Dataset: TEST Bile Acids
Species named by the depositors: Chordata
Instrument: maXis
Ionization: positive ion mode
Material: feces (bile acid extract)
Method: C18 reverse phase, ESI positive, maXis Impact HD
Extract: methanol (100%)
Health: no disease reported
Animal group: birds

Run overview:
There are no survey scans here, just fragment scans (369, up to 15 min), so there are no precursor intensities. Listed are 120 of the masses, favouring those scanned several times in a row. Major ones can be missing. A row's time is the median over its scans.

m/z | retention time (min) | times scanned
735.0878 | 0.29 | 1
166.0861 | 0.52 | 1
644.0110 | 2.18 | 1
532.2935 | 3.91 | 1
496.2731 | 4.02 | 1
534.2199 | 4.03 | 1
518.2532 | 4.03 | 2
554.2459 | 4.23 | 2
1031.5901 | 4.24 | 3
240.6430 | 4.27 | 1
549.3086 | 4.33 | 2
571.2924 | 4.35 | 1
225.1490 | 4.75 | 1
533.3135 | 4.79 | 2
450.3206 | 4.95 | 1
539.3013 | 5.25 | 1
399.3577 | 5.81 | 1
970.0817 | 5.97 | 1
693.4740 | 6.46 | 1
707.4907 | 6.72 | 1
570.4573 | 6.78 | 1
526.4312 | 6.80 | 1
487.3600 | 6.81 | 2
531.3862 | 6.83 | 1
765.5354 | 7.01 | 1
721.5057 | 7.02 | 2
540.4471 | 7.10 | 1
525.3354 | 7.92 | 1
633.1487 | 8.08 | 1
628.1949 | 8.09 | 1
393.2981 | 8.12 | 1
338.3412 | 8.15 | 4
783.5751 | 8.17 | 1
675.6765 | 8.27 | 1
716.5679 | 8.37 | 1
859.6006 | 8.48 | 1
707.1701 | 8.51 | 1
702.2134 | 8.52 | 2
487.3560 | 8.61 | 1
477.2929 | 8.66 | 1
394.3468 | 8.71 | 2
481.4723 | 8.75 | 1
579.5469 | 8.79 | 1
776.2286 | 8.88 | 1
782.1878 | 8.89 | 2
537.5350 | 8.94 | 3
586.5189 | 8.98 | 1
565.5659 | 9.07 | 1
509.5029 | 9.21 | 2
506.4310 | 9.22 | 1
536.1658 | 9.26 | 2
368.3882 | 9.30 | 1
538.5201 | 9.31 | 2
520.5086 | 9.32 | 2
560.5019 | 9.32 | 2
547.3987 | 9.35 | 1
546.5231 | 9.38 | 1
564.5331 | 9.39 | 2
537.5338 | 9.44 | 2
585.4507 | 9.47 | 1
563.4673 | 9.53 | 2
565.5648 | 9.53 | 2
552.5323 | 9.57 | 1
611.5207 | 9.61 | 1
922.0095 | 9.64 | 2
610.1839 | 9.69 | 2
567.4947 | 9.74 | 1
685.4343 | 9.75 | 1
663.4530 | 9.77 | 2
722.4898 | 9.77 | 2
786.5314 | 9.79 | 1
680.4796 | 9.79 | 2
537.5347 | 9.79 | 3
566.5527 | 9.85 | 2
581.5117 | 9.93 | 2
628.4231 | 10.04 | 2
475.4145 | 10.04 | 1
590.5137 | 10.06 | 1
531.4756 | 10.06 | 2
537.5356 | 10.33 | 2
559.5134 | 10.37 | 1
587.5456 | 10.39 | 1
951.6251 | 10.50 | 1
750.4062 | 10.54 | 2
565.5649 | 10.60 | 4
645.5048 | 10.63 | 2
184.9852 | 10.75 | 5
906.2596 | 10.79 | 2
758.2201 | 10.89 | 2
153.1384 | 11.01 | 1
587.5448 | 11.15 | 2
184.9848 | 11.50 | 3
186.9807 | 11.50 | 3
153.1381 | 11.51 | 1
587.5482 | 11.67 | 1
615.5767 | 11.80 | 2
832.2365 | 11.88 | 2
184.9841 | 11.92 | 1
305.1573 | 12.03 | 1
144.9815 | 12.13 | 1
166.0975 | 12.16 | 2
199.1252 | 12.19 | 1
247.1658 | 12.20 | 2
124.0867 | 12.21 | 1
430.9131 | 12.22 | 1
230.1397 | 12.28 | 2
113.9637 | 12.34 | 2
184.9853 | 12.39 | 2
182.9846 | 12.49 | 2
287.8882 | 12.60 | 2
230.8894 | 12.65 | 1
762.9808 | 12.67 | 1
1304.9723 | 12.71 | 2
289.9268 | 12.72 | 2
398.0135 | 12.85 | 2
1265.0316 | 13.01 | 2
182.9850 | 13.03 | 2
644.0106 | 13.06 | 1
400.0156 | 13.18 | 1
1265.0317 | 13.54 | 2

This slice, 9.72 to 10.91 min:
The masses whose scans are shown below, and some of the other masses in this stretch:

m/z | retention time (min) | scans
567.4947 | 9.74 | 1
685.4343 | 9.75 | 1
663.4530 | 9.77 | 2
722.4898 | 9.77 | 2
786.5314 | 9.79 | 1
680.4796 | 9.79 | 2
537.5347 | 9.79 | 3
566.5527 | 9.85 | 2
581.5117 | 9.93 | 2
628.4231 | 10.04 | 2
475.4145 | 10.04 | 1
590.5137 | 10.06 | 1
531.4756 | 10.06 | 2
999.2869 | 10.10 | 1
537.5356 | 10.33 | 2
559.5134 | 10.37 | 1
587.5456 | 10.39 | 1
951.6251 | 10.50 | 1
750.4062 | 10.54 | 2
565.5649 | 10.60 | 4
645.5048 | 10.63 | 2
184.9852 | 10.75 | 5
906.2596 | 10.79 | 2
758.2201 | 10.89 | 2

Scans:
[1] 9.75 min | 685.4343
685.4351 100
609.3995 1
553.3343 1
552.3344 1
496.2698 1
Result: [M+Na]+ of C42H63O4P, probably Tris(2,4-di-tert-butylphenyl)phosphate, CC(C)(C)c1ccc(OP(=O)(Oc2ccc(C(C)(C)C)cc2C(C)(C)C)Oc2ccc(C(C)(C)C)cc2C(C)(C)C)c(C(C)(C)C)c1. Likely class: Organic phosphoric acids and derivatives. This ion alone may not settle the call.
Peak formulas, by exact mass:
  496.2698: C28H42NaO4P+•
  685.4351: C42H63NaO4P+ (precursor)

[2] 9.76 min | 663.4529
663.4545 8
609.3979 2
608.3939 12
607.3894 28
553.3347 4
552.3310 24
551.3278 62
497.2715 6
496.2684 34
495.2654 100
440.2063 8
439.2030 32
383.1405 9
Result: Appears at about the same time as scan 1, and the two masses fit one molecule, C42H63O4P, as [M+Na]+ there and [M+H]+ here. Tris(2,4-di-tert-butylphenyl)phosphate, C42H63O4P, [M+H]+, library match (level 2). SMILES CC(C)(C)c1ccc(OP(=O)(Oc2ccc(C(C)(C)C)cc2C(C)(C)C)Oc2ccc(C(C)(C)C)cc2C(C)(C)C)c(C(C)(C)C)c1 Isomers are not excluded. (Organic acids and derivatives / Organic phosphoric acids and derivatives).
Peak formulas, by exact mass:
  383.1405: C22H24O4P+
  439.2030: C26H32O4P+
  495.2654: C30H40O4P+
  551.3278: C34H48O4P+
  607.3894: C38H56O4P+ (loss of C4H8)
  663.4545: C42H64O4P+ (precursor)

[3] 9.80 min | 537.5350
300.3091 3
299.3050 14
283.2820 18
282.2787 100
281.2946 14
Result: Tentatively N-[2-(hexadecanoylamino)ethyl]hexadecanamide, CCCCCCCCCCCCCCCC(=O)NCCNC(=O)CCCCCCCCCCCCCCC or a related isomer (C34H68N2O2, [M+H]+). Likely class: Fatty Acyls.
Peak formulas, by exact mass:
  281.2946: C18H37N2+
  282.2787: C18H36NO+
  299.3050: C18H39N2O+

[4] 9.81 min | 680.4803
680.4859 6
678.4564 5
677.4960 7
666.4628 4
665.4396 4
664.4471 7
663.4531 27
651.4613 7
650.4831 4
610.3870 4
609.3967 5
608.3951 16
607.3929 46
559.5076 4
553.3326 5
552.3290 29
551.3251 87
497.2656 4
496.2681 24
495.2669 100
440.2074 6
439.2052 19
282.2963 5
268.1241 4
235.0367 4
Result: Appears at about the same time as scan 1, and the two masses fit one molecule, C42H63O4P, as [M+Na]+ there and [M+NH4]+ here. [M+NH4]+ of C42H63O4P, probably Tris(2,4-di-tert-butylphenyl)phosphate, CC(C)(C)c1ccc(OP(=O)(Oc2ccc(C(C)(C)C)cc2C(C)(C)C)Oc2ccc(C(C)(C)C)cc2C(C)(C)C)c(C(C)(C)C)c1.

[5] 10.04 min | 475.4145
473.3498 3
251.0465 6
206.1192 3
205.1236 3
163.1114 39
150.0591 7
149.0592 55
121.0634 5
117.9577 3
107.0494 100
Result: Tentatively octadecyl 3-(3-tert-butyl-4-hydroxyphenyl)propanoate, CCCCCCCCCCCCCCCCCCOC(=O)CCc1ccc(O)c(C(C)(C)C)c1 or a related isomer (C31H54O3, [M+H]+). Likely class: Fatty Acyls.
Peak formulas, by exact mass:
  107.0494: C7H7O+
  149.0592: C9H9O2+
  163.1114: C11H15O+

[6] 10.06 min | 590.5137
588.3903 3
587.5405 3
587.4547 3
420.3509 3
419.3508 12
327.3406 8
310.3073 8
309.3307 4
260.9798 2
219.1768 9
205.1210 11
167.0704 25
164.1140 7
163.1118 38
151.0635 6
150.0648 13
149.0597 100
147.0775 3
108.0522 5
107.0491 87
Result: Candidate ion formulas, none certain: C37H68NO4+ 0.86. Assuming C37H68NO4+: assigned ions: 419.3508 C27H47O3+, 167.0704 C9H11O3+, 163.1118 C11H15O+, 149.0597 C9H9O2+, 107.0491 C7H7O+. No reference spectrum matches.

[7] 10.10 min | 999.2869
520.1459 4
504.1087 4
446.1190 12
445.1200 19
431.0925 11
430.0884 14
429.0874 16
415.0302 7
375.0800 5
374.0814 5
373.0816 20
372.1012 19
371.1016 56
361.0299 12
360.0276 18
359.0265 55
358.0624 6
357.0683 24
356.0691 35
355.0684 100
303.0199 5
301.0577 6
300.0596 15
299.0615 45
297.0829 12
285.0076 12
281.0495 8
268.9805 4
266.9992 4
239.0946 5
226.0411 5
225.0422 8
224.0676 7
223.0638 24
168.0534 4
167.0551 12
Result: Reads as siloxane background ion.

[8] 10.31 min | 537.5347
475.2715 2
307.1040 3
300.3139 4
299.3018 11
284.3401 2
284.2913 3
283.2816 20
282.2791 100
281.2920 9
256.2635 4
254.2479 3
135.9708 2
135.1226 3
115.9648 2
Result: Tentatively N-[2-(hexadecanoylamino)ethyl]hexadecanamide, CCCCCCCCCCCCCCCC(=O)NCCNC(=O)CCCCCCCCCCCCCCC or a related isomer (C34H68N2O2, [M+H]+). Likely class: Fatty Acyls. A better scan would help confirm this.
Peak formulas, by exact mass:
  282.2791: C18H36NO+

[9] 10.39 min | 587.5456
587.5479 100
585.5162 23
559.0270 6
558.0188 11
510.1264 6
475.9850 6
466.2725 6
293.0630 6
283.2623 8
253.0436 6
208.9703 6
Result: Best ion formula, uncertain: C36H72N2NaO2+. This ion alone may not settle the call.

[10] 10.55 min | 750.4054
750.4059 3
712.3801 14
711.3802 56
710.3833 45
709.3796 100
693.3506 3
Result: Candidate ion formulas, none certain: C37H61NNaO13+ 0.08. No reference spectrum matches.

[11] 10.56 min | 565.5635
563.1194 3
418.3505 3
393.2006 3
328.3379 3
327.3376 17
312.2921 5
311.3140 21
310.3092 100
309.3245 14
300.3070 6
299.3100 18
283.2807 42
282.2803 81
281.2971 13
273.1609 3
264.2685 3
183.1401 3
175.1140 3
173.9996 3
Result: Best ion formula, uncertain: C36H73N2O2+. The call may need more than this one scan.

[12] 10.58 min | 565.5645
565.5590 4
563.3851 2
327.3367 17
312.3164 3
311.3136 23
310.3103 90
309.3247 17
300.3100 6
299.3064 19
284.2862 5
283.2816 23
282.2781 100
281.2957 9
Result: Likely N-[2-(hexadecanoylamino)ethyl]octadecanamide, CCCCCCCCCCCCCCCCCC(=O)NCCNC(=O)CCCCCCCCCCCCCCC or a close isomer (C36H72N2O2, [M+H]+). Likely class: Fatty Acyls.
Peak formulas, by exact mass:
  281.2957: C18H37N2+
  282.2781: C18H36NO+
  299.3064: C18H39N2O+
  310.3103: C20H40NO+
  327.3367: C20H43N2O+

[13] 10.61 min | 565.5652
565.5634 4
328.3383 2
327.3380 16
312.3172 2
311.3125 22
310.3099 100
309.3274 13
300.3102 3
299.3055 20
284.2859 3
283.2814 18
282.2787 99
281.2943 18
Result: Likely N-[2-(hexadecanoylamino)ethyl]octadecanamide, CCCCCCCCCCCCCCCCCC(=O)NCCNC(=O)CCCCCCCCCCCCCCC or a close isomer (C36H72N2O2, [M+H]+). Likely class: Fatty Acyls.
Peak formulas, by exact mass:
  281.2943: C18H37N2+
  282.2787: C18H36NO+
  299.3055: C18H39N2O+
  309.3274: C20H41N2+
  310.3099: C20H40NO+
  327.3380: C20H43N2O+
  565.5634: C36H73N2O2+ (precursor)

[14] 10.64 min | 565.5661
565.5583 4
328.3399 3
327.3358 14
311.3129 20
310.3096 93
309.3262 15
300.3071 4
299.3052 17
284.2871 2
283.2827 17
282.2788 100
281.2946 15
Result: Likely N-[2-(hexadecanoylamino)ethyl]octadecanamide, CCCCCCCCCCCCCCCCCC(=O)NCCNC(=O)CCCCCCCCCCCCCCC or a close isomer (C36H72N2O2, [M+H]+). Likely class: Fatty Acyls.
Peak formulas, by exact mass:
  281.2946: C18H37N2+
  282.2788: C18H36NO+
  299.3052: C18H39N2O+
  309.3262: C20H41N2+
  310.3096: C20H40NO+
  327.3358: C20H43N2O+

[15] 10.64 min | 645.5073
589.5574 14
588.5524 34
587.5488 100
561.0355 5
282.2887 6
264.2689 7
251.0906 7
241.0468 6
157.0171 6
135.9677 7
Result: Reads as inorganic or metal-containing ion.

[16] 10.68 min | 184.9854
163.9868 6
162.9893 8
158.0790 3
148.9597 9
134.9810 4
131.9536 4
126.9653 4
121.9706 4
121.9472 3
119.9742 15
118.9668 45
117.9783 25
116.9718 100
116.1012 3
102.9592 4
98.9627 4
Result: Reads as inorganic or metal-containing ion.

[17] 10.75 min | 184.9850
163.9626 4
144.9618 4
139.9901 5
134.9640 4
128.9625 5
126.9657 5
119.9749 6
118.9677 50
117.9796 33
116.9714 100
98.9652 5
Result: Reads as inorganic or metal-containing ion.

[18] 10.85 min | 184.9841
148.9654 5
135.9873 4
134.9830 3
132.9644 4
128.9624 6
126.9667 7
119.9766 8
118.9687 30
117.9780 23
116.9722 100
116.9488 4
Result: Reads as inorganic or metal-containing ion.

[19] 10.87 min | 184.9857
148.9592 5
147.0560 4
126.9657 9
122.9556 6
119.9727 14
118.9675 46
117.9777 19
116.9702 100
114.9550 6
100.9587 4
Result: Reads as inorganic or metal-containing ion.

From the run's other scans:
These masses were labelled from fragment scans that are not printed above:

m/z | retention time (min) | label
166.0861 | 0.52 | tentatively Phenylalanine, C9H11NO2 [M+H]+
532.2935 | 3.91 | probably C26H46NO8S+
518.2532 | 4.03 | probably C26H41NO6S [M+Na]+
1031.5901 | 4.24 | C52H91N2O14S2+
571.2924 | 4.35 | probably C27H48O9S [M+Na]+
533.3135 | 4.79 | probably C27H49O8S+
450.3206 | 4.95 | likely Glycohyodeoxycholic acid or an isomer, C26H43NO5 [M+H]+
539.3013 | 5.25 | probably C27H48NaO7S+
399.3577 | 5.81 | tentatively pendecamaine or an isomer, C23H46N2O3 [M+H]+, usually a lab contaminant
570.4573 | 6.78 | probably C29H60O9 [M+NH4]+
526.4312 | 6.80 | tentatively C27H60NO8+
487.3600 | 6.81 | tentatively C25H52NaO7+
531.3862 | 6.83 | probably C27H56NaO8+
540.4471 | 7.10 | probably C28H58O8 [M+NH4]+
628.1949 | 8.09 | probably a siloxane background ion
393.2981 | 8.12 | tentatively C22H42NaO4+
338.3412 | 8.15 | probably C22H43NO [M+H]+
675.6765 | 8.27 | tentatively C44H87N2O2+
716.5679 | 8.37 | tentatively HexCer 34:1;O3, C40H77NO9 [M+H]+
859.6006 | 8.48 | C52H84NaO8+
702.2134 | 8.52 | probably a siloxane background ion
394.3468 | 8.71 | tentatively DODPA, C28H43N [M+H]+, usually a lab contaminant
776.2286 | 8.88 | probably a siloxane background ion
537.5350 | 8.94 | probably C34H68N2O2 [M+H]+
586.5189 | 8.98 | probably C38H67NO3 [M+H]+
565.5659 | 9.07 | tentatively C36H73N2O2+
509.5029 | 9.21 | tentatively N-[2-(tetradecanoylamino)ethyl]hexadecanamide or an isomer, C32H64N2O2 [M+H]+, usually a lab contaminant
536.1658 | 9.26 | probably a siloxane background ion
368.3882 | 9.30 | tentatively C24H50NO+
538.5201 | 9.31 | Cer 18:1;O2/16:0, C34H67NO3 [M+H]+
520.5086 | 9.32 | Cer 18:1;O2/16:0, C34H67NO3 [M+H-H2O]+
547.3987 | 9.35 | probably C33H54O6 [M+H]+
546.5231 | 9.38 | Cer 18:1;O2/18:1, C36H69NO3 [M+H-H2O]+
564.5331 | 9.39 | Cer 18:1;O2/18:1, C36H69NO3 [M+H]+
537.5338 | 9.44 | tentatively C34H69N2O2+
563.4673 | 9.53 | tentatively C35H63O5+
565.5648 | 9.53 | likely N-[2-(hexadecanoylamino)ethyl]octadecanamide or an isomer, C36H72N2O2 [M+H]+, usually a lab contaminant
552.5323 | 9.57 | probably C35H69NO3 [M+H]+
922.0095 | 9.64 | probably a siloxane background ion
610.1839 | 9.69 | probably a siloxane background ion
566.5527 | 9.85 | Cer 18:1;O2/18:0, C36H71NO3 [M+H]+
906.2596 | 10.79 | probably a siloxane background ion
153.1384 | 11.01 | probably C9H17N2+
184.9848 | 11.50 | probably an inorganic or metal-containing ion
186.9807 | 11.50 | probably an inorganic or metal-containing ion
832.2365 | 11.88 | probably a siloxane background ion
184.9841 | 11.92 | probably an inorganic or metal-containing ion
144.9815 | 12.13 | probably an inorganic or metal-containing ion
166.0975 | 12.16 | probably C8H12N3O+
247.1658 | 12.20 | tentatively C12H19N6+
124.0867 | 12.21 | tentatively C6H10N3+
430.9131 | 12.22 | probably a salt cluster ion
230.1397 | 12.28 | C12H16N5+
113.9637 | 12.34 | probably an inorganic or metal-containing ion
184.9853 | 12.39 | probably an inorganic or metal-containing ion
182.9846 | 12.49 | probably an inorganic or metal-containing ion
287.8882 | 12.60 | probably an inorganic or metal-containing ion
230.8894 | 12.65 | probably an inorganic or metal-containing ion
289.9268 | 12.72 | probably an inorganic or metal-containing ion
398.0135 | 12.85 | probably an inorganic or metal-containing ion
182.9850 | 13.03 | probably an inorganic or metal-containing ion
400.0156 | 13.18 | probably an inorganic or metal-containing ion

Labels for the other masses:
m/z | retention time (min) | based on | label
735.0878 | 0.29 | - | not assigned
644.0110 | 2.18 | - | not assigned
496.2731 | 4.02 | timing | probably [M+H]+ of the molecule that gives 518.2532 (C26H41NO6S)
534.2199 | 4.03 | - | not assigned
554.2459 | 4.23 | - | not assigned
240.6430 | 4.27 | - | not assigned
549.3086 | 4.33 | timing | probably [M+H]+ of the molecule that gives 571.2924 (C27H48O9S)
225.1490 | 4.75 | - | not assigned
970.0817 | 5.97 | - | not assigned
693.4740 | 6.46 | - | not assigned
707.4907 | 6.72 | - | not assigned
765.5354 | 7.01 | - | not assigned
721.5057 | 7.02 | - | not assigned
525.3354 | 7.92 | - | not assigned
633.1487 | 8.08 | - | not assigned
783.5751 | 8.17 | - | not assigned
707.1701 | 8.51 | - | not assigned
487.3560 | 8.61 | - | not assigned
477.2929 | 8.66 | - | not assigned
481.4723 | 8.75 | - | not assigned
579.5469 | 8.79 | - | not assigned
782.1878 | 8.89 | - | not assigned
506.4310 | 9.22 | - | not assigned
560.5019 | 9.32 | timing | probably [M+Na]+ of the molecule that gives 538.5201 (Cer 18:1;O2/16:0)
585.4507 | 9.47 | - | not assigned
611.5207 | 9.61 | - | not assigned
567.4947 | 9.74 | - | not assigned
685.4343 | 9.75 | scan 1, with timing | probably [M+Na]+ of the molecule that gives 663.4530 (putatively Tris(2,4-di-tert-butylphenyl)phosphate), usually a lab contaminant
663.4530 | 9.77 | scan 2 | putatively Tris(2,4-di-tert-butylphenyl)phosphate, C42H63O4P [M+H]+, usually a lab contaminant
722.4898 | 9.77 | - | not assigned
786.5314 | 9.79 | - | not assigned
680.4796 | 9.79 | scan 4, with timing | probably [M+NH4]+ of the molecule that gives 663.4530 (putatively Tris(2,4-di-tert-butylphenyl)phosphate), usually a lab contaminant
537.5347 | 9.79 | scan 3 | tentatively N-[2-(hexadecanoylamino)ethyl]hexadecanamide or an isomer, C34H68N2O2 [M+H]+, usually a lab contaminant
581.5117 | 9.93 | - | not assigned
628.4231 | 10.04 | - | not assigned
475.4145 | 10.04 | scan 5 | tentatively octadecyl 3-(3-tert-butyl-4-hydroxyphenyl)propanoate or an isomer, C31H54O3 [M+H]+, usually a lab contaminant
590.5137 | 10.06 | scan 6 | not assigned
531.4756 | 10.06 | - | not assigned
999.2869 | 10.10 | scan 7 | probably a siloxane background ion
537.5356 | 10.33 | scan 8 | tentatively N-[2-(hexadecanoylamino)ethyl]hexadecanamide or an isomer, C34H68N2O2 [M+H]+, usually a lab contaminant
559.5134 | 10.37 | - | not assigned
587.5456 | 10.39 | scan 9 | tentatively C36H72N2NaO2+
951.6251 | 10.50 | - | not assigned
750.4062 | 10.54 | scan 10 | not assigned
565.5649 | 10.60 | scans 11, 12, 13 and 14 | likely N-[2-(hexadecanoylamino)ethyl]octadecanamide or an isomer, C36H72N2O2 [M+H]+, usually a lab contaminant
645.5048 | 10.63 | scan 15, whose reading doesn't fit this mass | not assigned
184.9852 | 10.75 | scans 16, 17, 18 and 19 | probably an inorganic or metal-containing ion
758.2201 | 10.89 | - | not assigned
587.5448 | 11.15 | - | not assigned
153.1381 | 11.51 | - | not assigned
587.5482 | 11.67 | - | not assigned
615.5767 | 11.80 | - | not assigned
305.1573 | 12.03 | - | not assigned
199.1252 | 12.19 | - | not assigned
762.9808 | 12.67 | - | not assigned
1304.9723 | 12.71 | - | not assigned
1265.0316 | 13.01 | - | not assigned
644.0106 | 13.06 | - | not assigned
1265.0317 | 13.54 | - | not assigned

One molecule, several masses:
- At 4.03 min, 2 masses probably come from one molecule, C26H41NO6S: 518.2532 [M+Na]+ and 496.2731 [M+H]+.
- At 4.35 min, 2 masses probably come from one molecule, C27H48O9S: 571.2924 [M+Na]+ and 549.3086 [M+H]+.
- At 9.31 min, 2 masses probably come from one molecule, Cer 18:1;O2/16:0 (C34H67NO3): 538.5201 [M+H]+ and 560.5019 [M+Na]+.
- At 9.77 min, 3 masses probably come from one molecule, putatively Tris(2,4-di-tert-butylphenyl)phosphate (C42H63O4P), usually a lab contaminant: 663.4530 [M+H]+, 685.4343 [M+Na]+ and 680.4796 [M+NH4]+.